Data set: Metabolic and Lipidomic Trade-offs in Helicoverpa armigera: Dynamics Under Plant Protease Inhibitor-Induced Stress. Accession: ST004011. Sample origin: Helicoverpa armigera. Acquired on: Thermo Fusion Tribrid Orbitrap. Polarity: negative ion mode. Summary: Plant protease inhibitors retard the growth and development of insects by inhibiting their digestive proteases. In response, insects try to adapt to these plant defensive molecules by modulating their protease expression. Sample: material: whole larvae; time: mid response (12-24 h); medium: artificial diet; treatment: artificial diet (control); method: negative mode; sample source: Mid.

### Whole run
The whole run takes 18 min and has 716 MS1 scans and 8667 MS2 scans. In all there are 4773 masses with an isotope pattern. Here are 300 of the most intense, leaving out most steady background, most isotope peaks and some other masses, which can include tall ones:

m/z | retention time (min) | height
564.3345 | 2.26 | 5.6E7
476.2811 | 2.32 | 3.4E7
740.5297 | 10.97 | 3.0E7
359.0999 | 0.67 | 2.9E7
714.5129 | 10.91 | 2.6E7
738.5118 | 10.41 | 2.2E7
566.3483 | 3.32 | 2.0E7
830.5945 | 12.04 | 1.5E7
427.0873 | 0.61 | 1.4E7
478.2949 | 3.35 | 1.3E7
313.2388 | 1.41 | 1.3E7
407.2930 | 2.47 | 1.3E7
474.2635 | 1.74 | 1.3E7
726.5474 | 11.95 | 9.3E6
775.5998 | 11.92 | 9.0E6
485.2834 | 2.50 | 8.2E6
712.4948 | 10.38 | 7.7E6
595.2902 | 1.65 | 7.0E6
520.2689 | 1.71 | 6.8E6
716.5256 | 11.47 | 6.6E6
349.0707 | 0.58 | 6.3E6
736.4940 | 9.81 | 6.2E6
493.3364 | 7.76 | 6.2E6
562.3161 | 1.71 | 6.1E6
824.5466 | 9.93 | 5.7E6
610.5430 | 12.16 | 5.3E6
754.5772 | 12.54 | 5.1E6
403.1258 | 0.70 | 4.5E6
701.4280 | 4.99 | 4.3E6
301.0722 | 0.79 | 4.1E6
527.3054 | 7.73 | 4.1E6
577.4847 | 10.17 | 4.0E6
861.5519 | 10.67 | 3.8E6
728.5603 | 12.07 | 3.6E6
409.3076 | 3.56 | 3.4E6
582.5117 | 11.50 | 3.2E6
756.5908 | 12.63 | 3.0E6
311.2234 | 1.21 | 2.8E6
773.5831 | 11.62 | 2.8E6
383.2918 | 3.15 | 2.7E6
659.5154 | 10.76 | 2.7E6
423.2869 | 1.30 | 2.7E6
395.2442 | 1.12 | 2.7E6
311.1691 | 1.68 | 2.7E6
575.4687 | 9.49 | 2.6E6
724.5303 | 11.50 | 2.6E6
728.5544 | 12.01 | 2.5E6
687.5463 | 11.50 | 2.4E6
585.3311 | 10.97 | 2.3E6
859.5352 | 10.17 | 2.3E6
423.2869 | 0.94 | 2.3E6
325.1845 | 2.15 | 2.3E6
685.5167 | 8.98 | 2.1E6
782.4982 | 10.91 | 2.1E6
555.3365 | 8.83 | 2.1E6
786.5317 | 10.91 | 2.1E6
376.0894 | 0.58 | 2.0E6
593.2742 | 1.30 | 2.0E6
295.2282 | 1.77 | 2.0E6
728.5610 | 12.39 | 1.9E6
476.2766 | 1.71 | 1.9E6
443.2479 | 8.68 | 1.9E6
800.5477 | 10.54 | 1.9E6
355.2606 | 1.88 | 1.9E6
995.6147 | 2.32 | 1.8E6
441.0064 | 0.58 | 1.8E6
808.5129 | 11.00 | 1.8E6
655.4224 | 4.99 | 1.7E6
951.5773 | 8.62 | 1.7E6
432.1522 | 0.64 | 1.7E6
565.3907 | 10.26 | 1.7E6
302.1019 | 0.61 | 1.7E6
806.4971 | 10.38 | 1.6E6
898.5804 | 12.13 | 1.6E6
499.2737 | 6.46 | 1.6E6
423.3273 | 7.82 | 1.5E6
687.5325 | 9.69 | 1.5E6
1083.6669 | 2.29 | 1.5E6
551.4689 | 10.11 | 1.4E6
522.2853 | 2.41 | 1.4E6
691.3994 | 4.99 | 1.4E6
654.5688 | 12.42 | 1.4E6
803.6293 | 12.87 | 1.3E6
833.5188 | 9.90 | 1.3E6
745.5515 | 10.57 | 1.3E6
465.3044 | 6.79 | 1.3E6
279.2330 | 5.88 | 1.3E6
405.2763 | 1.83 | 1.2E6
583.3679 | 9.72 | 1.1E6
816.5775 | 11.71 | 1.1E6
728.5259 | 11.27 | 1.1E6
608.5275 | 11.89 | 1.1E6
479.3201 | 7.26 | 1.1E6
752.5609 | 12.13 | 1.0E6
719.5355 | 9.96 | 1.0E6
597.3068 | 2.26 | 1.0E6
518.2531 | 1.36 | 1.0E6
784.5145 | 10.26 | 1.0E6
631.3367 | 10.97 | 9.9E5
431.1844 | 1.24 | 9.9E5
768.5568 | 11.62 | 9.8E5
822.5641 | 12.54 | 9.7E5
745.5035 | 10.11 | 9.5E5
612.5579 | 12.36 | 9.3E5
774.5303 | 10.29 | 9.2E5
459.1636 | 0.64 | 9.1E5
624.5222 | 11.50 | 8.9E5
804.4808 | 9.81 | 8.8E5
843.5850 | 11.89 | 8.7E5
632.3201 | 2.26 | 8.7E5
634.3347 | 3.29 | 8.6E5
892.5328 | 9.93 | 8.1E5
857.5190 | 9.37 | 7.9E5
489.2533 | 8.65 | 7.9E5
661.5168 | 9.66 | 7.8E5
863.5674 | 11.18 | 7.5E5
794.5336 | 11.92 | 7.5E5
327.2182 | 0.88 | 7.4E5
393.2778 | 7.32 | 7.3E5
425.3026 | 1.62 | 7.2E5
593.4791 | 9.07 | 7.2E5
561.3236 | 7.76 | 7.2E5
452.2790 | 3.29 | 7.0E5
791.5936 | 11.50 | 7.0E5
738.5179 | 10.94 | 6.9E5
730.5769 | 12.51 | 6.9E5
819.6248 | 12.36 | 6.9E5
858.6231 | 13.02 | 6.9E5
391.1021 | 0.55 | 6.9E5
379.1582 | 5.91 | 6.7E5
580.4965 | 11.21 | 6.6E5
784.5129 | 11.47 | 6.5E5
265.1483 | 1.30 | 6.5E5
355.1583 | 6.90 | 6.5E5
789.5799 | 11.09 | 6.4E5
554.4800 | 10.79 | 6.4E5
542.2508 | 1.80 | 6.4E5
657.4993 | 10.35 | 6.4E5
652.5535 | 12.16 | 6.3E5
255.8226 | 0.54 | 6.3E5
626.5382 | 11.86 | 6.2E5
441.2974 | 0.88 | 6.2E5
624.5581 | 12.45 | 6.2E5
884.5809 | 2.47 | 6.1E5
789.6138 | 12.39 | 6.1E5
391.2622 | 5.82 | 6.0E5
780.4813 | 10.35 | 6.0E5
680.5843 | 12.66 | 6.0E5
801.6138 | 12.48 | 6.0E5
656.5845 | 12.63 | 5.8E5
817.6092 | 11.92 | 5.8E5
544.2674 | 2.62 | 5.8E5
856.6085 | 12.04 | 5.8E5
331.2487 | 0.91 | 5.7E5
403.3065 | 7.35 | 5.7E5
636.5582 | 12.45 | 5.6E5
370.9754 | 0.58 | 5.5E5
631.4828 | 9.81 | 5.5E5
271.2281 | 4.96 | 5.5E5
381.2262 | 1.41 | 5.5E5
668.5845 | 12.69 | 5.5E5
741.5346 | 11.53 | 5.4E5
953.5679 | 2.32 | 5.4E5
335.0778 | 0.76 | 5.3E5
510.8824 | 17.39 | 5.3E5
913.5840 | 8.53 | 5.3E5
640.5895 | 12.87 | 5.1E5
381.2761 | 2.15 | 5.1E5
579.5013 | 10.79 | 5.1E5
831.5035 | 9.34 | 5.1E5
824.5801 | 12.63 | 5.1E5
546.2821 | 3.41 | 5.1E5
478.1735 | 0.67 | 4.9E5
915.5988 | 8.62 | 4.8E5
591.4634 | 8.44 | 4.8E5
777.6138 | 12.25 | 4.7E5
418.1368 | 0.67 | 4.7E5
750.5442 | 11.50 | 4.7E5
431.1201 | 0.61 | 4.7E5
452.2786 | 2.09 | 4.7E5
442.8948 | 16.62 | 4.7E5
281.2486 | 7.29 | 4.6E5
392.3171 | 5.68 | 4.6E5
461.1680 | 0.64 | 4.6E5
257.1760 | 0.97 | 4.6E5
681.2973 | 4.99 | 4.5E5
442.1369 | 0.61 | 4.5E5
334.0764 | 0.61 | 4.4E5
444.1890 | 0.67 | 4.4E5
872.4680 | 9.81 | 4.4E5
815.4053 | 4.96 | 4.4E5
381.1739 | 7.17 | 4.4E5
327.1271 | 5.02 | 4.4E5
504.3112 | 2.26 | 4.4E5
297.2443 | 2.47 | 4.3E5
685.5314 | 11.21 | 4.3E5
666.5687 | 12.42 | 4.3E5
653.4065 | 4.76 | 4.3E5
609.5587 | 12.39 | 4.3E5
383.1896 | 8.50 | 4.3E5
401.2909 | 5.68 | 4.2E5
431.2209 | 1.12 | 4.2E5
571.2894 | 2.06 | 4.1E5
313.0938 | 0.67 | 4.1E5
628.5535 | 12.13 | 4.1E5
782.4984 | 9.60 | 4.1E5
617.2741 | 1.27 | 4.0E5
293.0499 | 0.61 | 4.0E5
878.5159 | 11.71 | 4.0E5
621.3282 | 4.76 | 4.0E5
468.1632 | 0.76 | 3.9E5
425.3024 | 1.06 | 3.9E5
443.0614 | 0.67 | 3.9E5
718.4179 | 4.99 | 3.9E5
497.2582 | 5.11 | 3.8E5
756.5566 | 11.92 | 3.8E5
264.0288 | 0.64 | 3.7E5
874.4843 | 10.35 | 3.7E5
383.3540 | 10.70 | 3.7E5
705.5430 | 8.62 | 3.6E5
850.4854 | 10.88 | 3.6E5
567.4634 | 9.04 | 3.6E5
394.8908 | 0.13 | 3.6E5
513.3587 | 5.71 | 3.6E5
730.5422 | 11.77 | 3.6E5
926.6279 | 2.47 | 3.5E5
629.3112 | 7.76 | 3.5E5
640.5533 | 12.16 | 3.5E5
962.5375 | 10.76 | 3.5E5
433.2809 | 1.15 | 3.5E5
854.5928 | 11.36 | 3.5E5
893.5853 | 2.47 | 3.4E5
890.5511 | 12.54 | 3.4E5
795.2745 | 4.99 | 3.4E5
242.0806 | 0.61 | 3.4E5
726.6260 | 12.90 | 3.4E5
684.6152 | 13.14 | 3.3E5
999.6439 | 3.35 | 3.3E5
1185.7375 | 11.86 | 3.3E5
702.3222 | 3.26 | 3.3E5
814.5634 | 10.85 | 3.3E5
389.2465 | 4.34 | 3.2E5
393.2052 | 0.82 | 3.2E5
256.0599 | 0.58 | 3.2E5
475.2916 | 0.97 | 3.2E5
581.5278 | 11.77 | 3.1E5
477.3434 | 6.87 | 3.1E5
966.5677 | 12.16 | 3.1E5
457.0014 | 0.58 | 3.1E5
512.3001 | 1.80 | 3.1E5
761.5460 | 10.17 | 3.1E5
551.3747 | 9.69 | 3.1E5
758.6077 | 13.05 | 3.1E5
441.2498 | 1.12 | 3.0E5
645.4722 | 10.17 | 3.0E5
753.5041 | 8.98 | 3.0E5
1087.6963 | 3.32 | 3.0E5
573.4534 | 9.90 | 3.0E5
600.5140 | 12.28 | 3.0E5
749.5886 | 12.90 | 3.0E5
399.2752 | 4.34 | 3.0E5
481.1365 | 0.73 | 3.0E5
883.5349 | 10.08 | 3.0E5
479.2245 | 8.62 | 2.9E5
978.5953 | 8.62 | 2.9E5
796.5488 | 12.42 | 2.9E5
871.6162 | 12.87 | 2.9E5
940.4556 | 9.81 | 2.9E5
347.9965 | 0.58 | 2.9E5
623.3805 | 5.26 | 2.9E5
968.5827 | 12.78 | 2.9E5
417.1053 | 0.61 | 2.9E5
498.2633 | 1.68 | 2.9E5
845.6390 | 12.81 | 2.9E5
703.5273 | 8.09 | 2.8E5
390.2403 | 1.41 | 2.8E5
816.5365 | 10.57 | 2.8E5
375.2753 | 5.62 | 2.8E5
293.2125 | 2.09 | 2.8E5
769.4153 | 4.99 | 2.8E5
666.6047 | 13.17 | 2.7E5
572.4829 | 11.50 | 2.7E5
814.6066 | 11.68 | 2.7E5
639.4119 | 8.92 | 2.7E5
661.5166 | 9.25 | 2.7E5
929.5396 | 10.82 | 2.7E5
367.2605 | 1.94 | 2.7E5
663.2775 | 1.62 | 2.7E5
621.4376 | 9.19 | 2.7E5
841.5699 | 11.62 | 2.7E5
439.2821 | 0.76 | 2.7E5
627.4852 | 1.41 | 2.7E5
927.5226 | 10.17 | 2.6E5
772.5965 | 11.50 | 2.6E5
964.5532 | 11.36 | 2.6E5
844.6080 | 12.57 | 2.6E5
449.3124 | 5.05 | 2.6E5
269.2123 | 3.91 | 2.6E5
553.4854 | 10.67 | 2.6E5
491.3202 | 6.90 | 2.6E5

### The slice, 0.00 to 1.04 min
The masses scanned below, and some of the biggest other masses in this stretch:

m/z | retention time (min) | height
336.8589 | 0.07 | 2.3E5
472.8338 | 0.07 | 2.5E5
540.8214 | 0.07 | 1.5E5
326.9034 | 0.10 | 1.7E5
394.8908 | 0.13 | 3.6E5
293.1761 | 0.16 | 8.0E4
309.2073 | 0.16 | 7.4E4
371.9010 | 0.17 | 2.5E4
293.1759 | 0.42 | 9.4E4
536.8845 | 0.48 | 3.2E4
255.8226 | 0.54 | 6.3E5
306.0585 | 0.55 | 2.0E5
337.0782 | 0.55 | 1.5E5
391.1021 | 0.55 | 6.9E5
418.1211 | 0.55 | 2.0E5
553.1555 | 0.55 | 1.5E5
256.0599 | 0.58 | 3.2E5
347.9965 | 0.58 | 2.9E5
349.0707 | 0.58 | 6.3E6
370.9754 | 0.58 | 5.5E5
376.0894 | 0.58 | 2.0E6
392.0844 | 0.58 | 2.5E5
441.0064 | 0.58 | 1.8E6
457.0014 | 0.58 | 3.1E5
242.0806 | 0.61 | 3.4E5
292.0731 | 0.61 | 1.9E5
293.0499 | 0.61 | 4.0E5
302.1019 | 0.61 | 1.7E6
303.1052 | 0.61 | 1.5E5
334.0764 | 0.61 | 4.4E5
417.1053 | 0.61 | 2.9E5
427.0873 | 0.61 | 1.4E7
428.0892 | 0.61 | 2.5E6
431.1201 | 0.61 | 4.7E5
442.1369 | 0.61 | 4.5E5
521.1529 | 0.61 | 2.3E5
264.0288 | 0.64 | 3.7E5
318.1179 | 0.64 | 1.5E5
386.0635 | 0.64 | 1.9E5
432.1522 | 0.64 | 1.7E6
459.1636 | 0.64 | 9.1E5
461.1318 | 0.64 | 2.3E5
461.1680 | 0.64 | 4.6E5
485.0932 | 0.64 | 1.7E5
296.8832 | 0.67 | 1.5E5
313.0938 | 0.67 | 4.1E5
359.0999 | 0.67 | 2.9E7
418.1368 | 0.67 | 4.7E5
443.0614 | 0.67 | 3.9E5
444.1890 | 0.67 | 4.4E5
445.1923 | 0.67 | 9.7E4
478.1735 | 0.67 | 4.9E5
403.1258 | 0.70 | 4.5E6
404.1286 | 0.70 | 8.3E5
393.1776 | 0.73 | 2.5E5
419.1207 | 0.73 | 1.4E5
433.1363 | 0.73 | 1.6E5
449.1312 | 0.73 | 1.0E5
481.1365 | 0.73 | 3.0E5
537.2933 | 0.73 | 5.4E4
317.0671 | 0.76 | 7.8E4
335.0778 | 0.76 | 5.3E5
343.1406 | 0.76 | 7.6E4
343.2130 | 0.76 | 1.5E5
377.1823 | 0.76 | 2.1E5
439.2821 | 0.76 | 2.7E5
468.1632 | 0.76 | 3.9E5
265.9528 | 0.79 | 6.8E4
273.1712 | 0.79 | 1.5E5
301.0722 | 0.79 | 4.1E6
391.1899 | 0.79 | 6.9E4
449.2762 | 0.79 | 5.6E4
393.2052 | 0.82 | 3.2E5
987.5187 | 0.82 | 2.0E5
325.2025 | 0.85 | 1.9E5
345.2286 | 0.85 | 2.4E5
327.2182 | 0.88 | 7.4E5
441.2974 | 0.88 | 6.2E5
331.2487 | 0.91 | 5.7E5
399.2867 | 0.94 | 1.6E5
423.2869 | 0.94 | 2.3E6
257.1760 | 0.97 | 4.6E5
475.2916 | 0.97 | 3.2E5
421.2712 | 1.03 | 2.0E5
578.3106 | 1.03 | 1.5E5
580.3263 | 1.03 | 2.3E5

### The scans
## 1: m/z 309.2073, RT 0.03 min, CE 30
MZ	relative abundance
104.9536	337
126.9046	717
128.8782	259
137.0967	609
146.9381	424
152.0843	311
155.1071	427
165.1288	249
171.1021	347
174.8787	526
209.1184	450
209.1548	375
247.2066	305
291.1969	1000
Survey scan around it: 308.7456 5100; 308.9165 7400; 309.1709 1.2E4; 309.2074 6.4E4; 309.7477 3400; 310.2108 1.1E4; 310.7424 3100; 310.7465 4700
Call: Ion formula C18H29O4-; adduct and structure open. Confidence 0.99.
Peak formulas, by exact mass: 291.1969 = C18H27O3-; 247.2066 = C17H27O-; 209.1548 = C13H21O2-; 209.1184 = C12H17O3-; 171.1021 = C9H15O3-; 165.1288 = C11H17O-; 155.1071 = C9H15O2-; 152.0843 = C9H12O2-•; 137.0967 = C9H13O-

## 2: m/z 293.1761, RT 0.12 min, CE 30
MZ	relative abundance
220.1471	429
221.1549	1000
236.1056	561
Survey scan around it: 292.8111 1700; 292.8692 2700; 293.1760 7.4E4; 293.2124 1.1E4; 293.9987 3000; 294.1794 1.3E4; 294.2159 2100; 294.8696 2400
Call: Likely formula C17H26O4 ([M-H]-, ion C17H25O4-). Confidence 0.98.
Ranked candidates for C17H26O4 [M-H]-: CC(C)(C)C1=CC(O)(CCC(=O)O)C=C(C(C)(C)C)C1=O 36%; CCOC(=O)C1=CC(O)(C(C)(C)C)C(=O)C(C(C)(C)C)=C1 4%; (3,5-ditert-butyl-4-hydroxyphenyl) 3-hydroxypropanoate, CC(C)(C)c1cc(OC(=O)CCO)cc(C(C)(C)C)c1O 4%; something else 56%
Peak formulas, by exact mass: 236.1056 = C13H16O4-•; 221.1549 = C14H21O2-; 220.1471 = C14H20O2-•

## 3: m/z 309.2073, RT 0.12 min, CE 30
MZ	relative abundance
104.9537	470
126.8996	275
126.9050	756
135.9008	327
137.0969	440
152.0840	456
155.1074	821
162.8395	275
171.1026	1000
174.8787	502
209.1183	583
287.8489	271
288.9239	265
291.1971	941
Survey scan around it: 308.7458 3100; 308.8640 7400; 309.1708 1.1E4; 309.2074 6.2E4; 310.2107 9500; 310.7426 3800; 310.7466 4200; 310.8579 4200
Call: Ion formula C18H29O4-; adduct and structure open. Confidence 1.00.
Peak formulas, by exact mass: 291.1971 = C18H27O3-; 209.1183 = C12H17O3-; 171.1026 = C9H15O3-; 155.1074 = C9H15O2-; 152.0840 = C9H12O2-•; 137.0969 = C9H13O-

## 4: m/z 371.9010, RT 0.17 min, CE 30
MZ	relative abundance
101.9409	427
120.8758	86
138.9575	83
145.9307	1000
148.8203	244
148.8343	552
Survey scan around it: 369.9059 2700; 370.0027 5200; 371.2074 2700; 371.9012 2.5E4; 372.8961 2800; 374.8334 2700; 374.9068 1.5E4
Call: Reads as inorganic or metal-containing ion. Confidence 0.80.

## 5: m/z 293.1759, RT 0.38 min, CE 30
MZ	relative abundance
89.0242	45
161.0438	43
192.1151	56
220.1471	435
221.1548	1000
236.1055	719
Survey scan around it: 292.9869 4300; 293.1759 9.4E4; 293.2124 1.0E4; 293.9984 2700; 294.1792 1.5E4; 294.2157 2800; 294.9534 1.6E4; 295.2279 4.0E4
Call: Precursor ion composition C17H25O4-; no structure assigned.
Peak formulas, by exact mass: 236.1055 = C13H16O4-•; 221.1548 = C14H21O2-; 220.1471 = C14H20O2-•; 89.0242 = C3H5O3-

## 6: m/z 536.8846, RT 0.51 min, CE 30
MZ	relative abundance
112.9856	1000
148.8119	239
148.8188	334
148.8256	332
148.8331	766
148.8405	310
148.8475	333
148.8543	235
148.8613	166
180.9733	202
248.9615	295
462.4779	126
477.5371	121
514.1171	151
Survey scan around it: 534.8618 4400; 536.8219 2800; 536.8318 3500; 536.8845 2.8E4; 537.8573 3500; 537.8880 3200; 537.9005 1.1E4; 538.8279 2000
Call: Reads as inorganic or metal-containing ion. Confidence 0.80.

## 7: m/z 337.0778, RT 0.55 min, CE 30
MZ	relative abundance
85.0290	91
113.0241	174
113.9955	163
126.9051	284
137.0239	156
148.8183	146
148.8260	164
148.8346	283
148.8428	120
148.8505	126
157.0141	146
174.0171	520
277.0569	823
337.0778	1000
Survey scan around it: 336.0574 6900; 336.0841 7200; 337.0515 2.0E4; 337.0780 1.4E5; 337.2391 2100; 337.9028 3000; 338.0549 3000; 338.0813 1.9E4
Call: Ion formula C12H17O11-; adduct and structure open. Confidence 0.98.
Peak formulas, by exact mass: 337.0778 = precursor; 277.0569 = C10H13O9-; 174.0171 = C6H6O6-•; 157.0141 = C6H5O5-; 137.0239 = C7H5O3-; 113.9955 = C4H2O4-•; 113.0241 = C5H5O3-; 85.0290 = C4H5O2-

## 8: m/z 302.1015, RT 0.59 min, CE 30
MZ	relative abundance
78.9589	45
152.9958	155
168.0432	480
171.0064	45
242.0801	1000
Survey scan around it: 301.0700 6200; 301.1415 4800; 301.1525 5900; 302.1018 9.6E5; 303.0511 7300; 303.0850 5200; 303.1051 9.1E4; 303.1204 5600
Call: Ion formula C9H21NO8P-; adduct and structure open. Confidence 1.00.
Ranked candidates: Glycero-3-phosphocholine, C[N+](C)(C)CCOP(=O)([O-])OCC(O)CO as [M+HCOO]- 28%; CN(C)CCOP(=O)(O)OCC(O)CO as [M+CH3COO]- 9%; beta-glycerylphosphocholine, C[N+](C)(C)CCOP(=O)([O-])OC(CO)CO as [M+HCOO]- 5%; something else 58%
Peak formulas, by exact mass: 242.0801 = C7H17NO6P-; 171.0064 = C3H8O6P-; 168.0432 = C4H11NO4P-; 152.9958 = C3H6O5P-; 78.9589 = O3P-

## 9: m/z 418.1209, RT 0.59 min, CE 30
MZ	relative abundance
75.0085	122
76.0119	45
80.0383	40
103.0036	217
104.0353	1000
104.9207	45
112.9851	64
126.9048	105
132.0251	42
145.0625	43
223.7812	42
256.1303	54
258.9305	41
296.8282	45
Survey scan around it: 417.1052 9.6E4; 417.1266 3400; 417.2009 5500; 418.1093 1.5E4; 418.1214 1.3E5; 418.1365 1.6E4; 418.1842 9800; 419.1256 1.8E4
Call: No formula scored well. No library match.

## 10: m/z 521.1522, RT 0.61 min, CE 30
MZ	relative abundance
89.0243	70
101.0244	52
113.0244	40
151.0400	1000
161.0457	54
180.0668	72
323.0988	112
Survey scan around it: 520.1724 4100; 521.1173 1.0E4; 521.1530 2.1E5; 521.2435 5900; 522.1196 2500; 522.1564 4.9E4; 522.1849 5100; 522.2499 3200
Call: Ion formula C21H29O15-; adduct and structure open. Confidence 1.00.
Peak formulas, by exact mass: 323.0988 = C12H19O10-; 161.0457 = C6H9O5-; 151.0400 = C8H7O3-; 113.0244 = C5H5O3-; 101.0244 = C4H5O3-; 89.0243 = C3H5O3-

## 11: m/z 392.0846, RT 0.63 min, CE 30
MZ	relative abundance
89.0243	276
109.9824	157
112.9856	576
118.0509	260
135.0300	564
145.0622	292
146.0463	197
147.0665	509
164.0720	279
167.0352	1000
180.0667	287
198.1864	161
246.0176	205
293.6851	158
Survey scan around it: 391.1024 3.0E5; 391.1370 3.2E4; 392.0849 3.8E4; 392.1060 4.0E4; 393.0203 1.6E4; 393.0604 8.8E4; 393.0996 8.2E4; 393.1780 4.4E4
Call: No formula scored well. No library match. The spectrum may be mixed.

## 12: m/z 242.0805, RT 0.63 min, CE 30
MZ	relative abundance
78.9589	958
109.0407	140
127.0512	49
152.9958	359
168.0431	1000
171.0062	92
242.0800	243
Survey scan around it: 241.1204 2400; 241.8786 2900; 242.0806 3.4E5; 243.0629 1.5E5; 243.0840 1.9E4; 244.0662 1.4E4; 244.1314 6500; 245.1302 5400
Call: Appears at about the same time as scan 8, whose fragments include this mass, so it may be a piece broken off in the ion source. From this scan alone: Ion formula C7H17NO6P-; adduct and structure open. Confidence 1.00.
Peak formulas, by exact mass: 242.0800 = precursor; 171.0062 = C3H8O6P-; 168.0431 = C4H11NO4P-; 152.9958 = C3H6O5P-; 78.9589 = O3P-

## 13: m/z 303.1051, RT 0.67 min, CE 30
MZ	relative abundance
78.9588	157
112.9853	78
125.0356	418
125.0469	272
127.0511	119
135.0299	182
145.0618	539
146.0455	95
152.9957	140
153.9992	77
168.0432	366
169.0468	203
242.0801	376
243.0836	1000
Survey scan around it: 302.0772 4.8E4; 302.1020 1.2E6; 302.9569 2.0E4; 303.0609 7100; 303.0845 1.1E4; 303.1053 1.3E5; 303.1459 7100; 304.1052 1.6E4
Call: Ion formula C9H21NO8P-; adduct and structure open. The selected precursor is its M+1 isotope peak.

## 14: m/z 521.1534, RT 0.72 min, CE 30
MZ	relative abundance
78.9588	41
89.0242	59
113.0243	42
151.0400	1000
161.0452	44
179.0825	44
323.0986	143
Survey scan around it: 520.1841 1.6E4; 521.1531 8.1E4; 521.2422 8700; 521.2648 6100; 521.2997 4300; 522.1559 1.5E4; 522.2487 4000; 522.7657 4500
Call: Ion formula C21H29O15-; adduct and structure open. Confidence 1.00.
Peak formulas, by exact mass: 323.0986 = C12H19O10-; 161.0452 = C6H9O5-; 151.0400 = C8H7O3-; 113.0243 = C5H5O3-; 89.0242 = C3H5O3-

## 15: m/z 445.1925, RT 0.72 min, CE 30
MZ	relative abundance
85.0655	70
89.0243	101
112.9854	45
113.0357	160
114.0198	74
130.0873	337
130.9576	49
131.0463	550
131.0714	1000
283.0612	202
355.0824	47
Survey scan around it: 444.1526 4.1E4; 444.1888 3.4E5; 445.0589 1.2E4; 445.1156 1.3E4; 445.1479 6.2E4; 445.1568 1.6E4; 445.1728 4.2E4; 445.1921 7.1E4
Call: Formula candidates: C22H29N4O4S-, score 0.29. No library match. The spectrum may be mixed.

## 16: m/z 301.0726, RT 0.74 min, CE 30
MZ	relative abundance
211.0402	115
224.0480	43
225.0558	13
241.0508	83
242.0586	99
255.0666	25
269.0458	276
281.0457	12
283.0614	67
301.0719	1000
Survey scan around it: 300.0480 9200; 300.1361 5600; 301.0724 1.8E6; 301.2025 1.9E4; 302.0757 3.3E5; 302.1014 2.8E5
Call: Ion formula C16H13O6-; adduct and structure open. Confidence 1.00.
Peak formulas, by exact mass: 301.0719 = precursor; 283.0614 = C16H11O5-; 269.0458 = C15H9O5-; 255.0666 = C15H11O4-; 242.0586 = C14H10O4-•; 241.0508 = C14H9O4-; 225.0558 = C14H9O3-; 224.0480 = C14H8O3-•; 211.0402 = C13H7O3-

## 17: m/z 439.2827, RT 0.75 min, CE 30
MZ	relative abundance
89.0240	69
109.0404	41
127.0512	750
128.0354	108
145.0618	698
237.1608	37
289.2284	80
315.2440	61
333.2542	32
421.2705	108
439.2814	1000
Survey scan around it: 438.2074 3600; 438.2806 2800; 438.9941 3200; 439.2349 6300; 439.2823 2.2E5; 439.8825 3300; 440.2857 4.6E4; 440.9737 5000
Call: Likely formula C23H40N2O6 ([M-H]-, ion C23H39N2O6-). Confidence 0.98.
Peak formulas, by exact mass: 439.2814 = precursor; 421.2705 = C23H37N2O5-; 333.2542 = C20H33N2O2-; 315.2440 = C20H31N2O-; 289.2284 = C18H29N2O-; 237.1608 = C13H21N2O2-; 145.0618 = C5H9N2O3-; 128.0354 = C5H6NO3-; 127.0512 = C5H7N2O2-; 109.0404 = C5H5N2O-; 89.0240 = C3H5O3-

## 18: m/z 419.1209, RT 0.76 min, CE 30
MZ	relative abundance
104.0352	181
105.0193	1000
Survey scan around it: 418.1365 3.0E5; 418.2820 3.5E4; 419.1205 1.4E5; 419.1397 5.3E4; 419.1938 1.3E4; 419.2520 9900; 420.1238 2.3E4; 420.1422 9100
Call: Ion formula C17H23O12-; adduct and structure open. Another ion of the same compound would help confirm this. Confidence 0.97.
Peak formulas, by exact mass: 105.0193 = C3H5O4-

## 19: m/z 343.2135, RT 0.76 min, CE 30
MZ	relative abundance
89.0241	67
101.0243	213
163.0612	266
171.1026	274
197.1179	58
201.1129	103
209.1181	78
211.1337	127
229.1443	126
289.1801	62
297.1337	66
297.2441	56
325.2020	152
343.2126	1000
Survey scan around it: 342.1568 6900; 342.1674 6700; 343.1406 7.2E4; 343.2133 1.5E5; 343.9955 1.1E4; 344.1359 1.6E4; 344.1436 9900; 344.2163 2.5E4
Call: Ion formula C18H31O6-; adduct and structure open. Confidence 0.99.
Peak formulas, by exact mass: 343.2126 = precursor; 325.2020 = C18H29O5-; 289.1801 = C18H25O3-; 229.1443 = C12H21O4-; 211.1337 = C12H19O3-; 209.1181 = C12H17O3-; 201.1129 = C10H17O4-; 197.1179 = C11H17O3-; 171.1026 = C9H15O3-; 163.0612 = C6H11O5-; 101.0243 = C4H5O3-; 89.0241 = C3H5O3-

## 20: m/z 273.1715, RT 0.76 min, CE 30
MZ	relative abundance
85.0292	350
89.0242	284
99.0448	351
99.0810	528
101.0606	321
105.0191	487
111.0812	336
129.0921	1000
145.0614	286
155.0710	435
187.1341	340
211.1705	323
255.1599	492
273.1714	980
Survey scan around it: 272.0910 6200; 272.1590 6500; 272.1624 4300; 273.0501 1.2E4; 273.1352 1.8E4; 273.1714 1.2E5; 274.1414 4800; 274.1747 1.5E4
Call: Likely formula C14H26O5 ([M-H]-, ion C14H25O5-). Confidence 0.96. Class: Fatty Acyls.
Peak formulas, by exact mass: 273.1714 = precursor; 255.1599 = C14H23O4-; 211.1705 = C13H23O2-; 187.1341 = C10H19O3-; 155.0710 = C8H11O3-; 129.0921 = C7H13O2-; 111.0812 = C7H11O-; 105.0191 = C3H5O4-; 101.0606 = C5H9O2-; 99.0810 = C6H11O-; 99.0448 = C5H7O2-; 89.0242 = C3H5O3-; 85.0292 = C4H5O2-

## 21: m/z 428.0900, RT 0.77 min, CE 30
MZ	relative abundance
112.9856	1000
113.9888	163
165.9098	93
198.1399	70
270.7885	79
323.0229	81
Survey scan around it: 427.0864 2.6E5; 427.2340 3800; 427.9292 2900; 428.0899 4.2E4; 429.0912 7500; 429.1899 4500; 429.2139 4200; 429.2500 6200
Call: Reads as inorganic or metal-containing ion. Confidence 0.65.

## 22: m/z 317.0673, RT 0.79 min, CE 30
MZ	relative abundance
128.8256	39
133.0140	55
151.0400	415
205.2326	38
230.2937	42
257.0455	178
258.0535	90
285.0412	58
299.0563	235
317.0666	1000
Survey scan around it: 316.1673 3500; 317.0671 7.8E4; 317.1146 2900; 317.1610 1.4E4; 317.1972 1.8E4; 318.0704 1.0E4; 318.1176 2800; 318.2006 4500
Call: Ion formula C16H13O7-; adduct and structure open. Confidence 1.00.
Peak formulas, by exact mass: 317.0666 = precursor; 299.0563 = C16H11O6-; 285.0412 = C15H9O6-; 258.0535 = C14H10O5-•; 257.0455 = C14H9O5-; 151.0400 = C8H7O3-; 133.0140 = C4H5O5-

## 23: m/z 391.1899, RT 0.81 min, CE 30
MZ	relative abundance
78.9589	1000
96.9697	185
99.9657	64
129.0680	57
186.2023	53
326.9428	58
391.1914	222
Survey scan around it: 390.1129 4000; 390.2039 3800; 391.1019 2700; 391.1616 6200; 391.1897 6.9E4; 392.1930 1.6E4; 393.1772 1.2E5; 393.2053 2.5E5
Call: Tentative composition C18H32O7P-. Confidence 0.56.
Ranked candidates for C18H33O7P [M-H]-: 4-O-phosphono 1-O-tetradecyl (Z)-but-2-enedioate, CCCCCCCCCCCCCCOC(=O)C=CC(=O)OP(=O)(O)O 12%; something else 88%
Peak formulas, by exact mass: 391.1914 = precursor; 96.9697 = H2O4P-; 78.9589 = O3P-

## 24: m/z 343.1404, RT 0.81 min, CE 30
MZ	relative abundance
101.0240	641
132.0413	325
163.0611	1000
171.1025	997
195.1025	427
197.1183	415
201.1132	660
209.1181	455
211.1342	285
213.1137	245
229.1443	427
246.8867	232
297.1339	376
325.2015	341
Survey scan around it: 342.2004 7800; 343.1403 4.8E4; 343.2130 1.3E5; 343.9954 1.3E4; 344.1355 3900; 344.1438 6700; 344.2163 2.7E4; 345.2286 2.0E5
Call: Tentative composition C16H23O8-. Confidence 0.83. The spectrum may be mixed.
Peak formulas, by exact mass: 297.1339 = C15H21O6-; 229.1443 = C12H21O4-; 213.1137 = C11H17O4-; 211.1342 = C12H19O3-; 209.1181 = C12H17O3-; 201.1132 = C10H17O4-; 197.1183 = C11H17O3-; 195.1025 = C11H15O3-; 171.1025 = C9H15O3-; 163.0611 = C6H11O5-; 101.0240 = C4H5O3-

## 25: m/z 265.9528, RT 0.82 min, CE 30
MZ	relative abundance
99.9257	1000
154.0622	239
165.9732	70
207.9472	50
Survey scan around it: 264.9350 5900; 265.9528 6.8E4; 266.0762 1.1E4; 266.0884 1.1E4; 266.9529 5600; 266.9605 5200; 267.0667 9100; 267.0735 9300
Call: Tentative composition C6H5NO7PS-. Some main peaks are unassigned, so the spectrum may be mixed.

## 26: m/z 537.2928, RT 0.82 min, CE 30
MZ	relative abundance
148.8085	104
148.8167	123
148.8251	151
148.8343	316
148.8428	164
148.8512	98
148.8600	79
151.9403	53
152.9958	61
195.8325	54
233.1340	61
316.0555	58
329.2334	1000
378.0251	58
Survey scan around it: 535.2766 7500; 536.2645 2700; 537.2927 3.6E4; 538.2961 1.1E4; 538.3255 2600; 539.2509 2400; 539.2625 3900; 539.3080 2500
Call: Ion formula C25H45O12-; adduct and structure open. Another ion of the same compound would help confirm this. Confidence 0.94.
Peak formulas, by exact mass: 329.2334 = C18H33O5-; 233.1340 = C18H17-

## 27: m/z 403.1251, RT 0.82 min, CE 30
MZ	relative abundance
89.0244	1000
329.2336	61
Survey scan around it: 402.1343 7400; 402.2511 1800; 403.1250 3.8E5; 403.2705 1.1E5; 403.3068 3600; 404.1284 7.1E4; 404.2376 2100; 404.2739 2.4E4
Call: Ion formula C17H23O11-; adduct and structure open. Confidence 0.93.
Peak formulas, by exact mass: 89.0244 = C3H5O3-

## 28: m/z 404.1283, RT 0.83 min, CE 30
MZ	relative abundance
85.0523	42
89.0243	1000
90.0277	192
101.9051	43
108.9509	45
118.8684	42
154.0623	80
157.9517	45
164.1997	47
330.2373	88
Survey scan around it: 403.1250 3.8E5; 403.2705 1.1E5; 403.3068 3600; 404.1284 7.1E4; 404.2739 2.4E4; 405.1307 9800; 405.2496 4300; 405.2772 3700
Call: Ion formula C17H23O11-; adduct and structure open. The selected precursor is its M+1 isotope peak. Confidence 0.91.

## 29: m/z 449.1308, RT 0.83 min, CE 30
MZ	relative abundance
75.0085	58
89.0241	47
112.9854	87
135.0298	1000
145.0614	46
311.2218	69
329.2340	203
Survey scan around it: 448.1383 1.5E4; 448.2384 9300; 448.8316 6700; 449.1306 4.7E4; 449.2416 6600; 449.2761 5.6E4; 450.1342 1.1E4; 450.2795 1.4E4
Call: Ion formula C18H25O13-; adduct and structure open. Another ion of the same compound would help confirm this. Confidence 0.91.
Peak formulas, by exact mass: 135.0298 = C4H7O5-; 89.0241 = C3H5O3-; 75.0085 = C2H3O3-

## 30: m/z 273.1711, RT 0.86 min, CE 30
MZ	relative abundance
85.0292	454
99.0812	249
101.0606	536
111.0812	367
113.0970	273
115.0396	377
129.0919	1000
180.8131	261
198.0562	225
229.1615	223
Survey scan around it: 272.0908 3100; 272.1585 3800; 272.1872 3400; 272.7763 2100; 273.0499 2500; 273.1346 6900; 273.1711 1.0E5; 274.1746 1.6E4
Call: Ion formula C14H25O5-; adduct and structure open. Confidence 0.93.
Ranked candidates for C14H26O5 [M-H]-: CCCCCC(O)C1CC(O)C(CCCC(=O)O)O1 32%; something else 68%
Peak formulas, by exact mass: 129.0919 = C7H13O2-; 115.0396 = C5H7O3-; 113.0970 = C7H13O-; 111.0812 = C7H11O-; 101.0606 = C5H9O2-; 99.0812 = C6H11O-; 85.0292 = C4H5O2-

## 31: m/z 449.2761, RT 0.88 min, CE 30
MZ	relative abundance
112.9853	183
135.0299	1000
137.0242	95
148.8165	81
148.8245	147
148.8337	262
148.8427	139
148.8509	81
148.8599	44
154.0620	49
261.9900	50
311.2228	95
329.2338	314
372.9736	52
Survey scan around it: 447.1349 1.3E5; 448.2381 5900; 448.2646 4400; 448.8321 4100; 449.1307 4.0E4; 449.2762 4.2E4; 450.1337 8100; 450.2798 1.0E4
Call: Ion formula C22H41O9-; adduct and structure open. Another ion of the same compound would help confirm this. Confidence 0.95.
Peak formulas, by exact mass: 329.2338 = C18H33O5-; 311.2228 = C18H31O4-; 137.0242 = C7H5O3-; 135.0299 = C4H7O5-

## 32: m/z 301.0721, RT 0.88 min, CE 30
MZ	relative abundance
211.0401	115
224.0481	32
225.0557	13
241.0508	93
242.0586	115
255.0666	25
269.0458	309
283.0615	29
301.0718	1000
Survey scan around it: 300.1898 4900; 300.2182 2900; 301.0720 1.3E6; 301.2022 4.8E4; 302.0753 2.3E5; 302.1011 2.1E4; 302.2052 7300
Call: Ion formula C16H13O6-; adduct and structure open. Confidence 1.00.
Peak formulas, by exact mass: 301.0718 = precursor; 283.0615 = C16H11O5-; 269.0458 = C15H9O5-; 255.0666 = C15H11O4-; 242.0586 = C14H10O4-•; 241.0508 = C14H9O4-; 225.0557 = C14H9O3-; 224.0481 = C14H8O3-•; 211.0401 = C13H7O3-

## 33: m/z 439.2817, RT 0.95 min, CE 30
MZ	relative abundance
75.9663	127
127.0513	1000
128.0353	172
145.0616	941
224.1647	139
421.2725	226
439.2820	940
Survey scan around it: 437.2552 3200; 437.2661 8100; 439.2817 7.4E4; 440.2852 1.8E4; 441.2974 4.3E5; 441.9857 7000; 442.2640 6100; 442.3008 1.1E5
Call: Likely formula C23H40N2O6 ([M-H]-, ion C23H39N2O6-). Confidence 0.97.
Peak formulas, by exact mass: 439.2820 = precursor; 421.2725 = C23H37N2O5-; 224.1647 = C13H22NO2-; 145.0616 = C5H9N2O3-; 128.0353 = C5H6NO3-; 127.0513 = C5H7N2O2-

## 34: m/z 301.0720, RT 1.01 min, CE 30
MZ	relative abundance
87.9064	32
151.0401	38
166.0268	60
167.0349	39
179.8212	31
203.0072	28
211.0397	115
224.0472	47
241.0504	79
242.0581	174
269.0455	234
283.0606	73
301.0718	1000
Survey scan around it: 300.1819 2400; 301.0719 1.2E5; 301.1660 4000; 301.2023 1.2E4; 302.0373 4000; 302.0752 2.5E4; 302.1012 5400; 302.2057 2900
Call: Ion formula C16H13O6-; adduct and structure open. Confidence 1.00.
Peak formulas, by exact mass: 301.0718 = precursor; 283.0606 = C16H11O5-; 269.0455 = C15H9O5-; 242.0581 = C14H10O4-•; 241.0504 = C14H9O4-; 224.0472 = C14H8O3-•; 211.0397 = C13H7O3-; 167.0349 = C8H7O4-; 166.0268 = C8H6O4-•; 151.0401 = C8H7O3-

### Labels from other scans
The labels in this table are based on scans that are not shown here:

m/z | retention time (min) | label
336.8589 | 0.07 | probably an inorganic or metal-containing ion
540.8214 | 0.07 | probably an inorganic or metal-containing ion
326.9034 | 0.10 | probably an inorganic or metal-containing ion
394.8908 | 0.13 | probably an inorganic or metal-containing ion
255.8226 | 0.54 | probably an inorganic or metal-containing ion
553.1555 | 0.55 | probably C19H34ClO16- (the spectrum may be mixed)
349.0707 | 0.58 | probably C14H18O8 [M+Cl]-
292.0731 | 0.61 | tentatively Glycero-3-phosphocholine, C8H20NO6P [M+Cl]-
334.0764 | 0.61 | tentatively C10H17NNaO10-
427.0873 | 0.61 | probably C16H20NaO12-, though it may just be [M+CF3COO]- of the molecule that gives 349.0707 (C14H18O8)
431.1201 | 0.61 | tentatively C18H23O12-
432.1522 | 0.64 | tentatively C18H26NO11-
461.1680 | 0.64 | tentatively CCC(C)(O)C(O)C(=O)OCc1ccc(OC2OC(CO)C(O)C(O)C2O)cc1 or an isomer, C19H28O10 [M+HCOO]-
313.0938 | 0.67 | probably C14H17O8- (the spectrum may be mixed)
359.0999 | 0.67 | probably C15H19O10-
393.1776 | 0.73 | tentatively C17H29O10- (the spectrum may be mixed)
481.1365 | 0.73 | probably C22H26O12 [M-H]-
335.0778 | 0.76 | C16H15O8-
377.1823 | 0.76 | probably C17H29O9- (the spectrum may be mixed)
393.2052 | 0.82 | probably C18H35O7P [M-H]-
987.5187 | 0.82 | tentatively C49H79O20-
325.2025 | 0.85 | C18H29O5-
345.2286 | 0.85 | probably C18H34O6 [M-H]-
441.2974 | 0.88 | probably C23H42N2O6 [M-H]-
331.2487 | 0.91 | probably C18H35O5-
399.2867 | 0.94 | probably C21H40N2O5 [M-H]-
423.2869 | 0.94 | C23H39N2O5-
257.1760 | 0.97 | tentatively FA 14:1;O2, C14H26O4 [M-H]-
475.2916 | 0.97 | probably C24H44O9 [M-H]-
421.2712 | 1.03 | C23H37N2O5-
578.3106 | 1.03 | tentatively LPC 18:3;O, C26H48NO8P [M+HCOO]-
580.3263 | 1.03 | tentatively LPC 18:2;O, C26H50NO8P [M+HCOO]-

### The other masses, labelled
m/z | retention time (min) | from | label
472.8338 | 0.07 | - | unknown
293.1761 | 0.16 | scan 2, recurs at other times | probably C17H26O4 [M-H]- (perhaps background, or a peak's tail)
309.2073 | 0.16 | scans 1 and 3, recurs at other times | C18H29O4- (perhaps background, or a peak's tail)
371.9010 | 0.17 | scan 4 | probably an inorganic or metal-containing ion
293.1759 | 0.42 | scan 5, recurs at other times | C17H25O4- (perhaps background, or a peak's tail)
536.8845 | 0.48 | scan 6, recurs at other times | probably an inorganic or metal-containing ion (perhaps background, or a peak's tail)
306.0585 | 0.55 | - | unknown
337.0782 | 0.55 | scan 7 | C12H17O11-
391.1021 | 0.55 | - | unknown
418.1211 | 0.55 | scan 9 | unknown
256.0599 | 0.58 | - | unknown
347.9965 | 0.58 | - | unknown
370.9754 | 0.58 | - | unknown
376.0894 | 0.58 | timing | probably [M+NO3]- of the molecule that gives 349.0707 (C14H18O8)
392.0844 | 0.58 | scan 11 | unknown
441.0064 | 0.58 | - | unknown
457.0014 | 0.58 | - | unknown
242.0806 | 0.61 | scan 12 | C7H17NO6P-
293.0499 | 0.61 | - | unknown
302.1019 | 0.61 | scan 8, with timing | probably [M+HCOO]- of the molecule that gives 292.0731 (tentatively Glycero-3-phosphocholine)
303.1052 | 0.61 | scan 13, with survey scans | probably an isotope peak of 302.1019
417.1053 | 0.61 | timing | probably [M+HCOO]- of the molecule that gives 431.1201 (tentatively C16H20O10)
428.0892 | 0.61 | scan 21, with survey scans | probably an isotope peak of 427.0873
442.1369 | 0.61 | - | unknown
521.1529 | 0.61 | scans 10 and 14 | C21H29O15-
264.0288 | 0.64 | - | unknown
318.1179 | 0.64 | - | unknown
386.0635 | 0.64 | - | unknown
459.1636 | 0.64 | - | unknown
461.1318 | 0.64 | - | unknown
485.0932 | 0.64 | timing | probably [M+CF3COO]- of the molecule that gives 431.1201 (tentatively C16H20O10)
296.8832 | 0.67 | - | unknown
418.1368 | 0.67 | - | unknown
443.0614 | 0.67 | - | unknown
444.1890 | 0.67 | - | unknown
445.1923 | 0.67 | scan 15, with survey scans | probably an isotope peak of 444.1890
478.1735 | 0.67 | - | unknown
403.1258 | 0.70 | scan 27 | C17H23O11-
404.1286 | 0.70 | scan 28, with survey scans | probably an isotope peak of 403.1258
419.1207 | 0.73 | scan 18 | probably C17H23O12-
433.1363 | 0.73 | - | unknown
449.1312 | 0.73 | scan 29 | probably C18H25O13-
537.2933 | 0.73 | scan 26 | probably C25H45O12-
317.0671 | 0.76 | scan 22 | C16H13O7-
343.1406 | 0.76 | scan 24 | tentatively C16H23O8- (the spectrum may be mixed)
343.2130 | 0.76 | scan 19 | C18H31O6-
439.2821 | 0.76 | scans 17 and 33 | probably C23H40N2O6 [M-H]-
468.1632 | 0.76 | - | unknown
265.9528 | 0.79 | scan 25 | tentatively C6H5NO7PS- (the spectrum may be mixed)
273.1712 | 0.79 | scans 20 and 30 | probably C14H26O5 [M-H]-
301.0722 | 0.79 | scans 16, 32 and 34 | C16H13O6-
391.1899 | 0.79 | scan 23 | tentatively C18H32O7P-
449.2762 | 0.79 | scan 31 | probably C22H41O9-
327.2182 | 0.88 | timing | probably [M-H-H2O]- of the molecule that gives 345.2286 (C18H34O6)

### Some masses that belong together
- At 0.58 min, 2 masses probably come from one molecule, C14H18O8: 349.0707 [M+Cl]- and 376.0894 [M+NO3]-.
- At 0.61 min, 2 masses probably come from one molecule, tentatively Glycero-3-phosphocholine (C8H20NO6P): 292.0731 [M+Cl]- and 302.1019 [M+HCOO]-.
- At 0.61 min, 3 masses probably come from one molecule, C16H20O10: 431.1201 [M+CH3COO]-, 417.1053 [M+HCOO]- and 485.0932 [M+CF3COO]-.
- At 0.85 min, 2 masses probably come from one molecule, C18H34O6: 345.2286 [M-H]- and 327.2182 [M-H-H2O]-.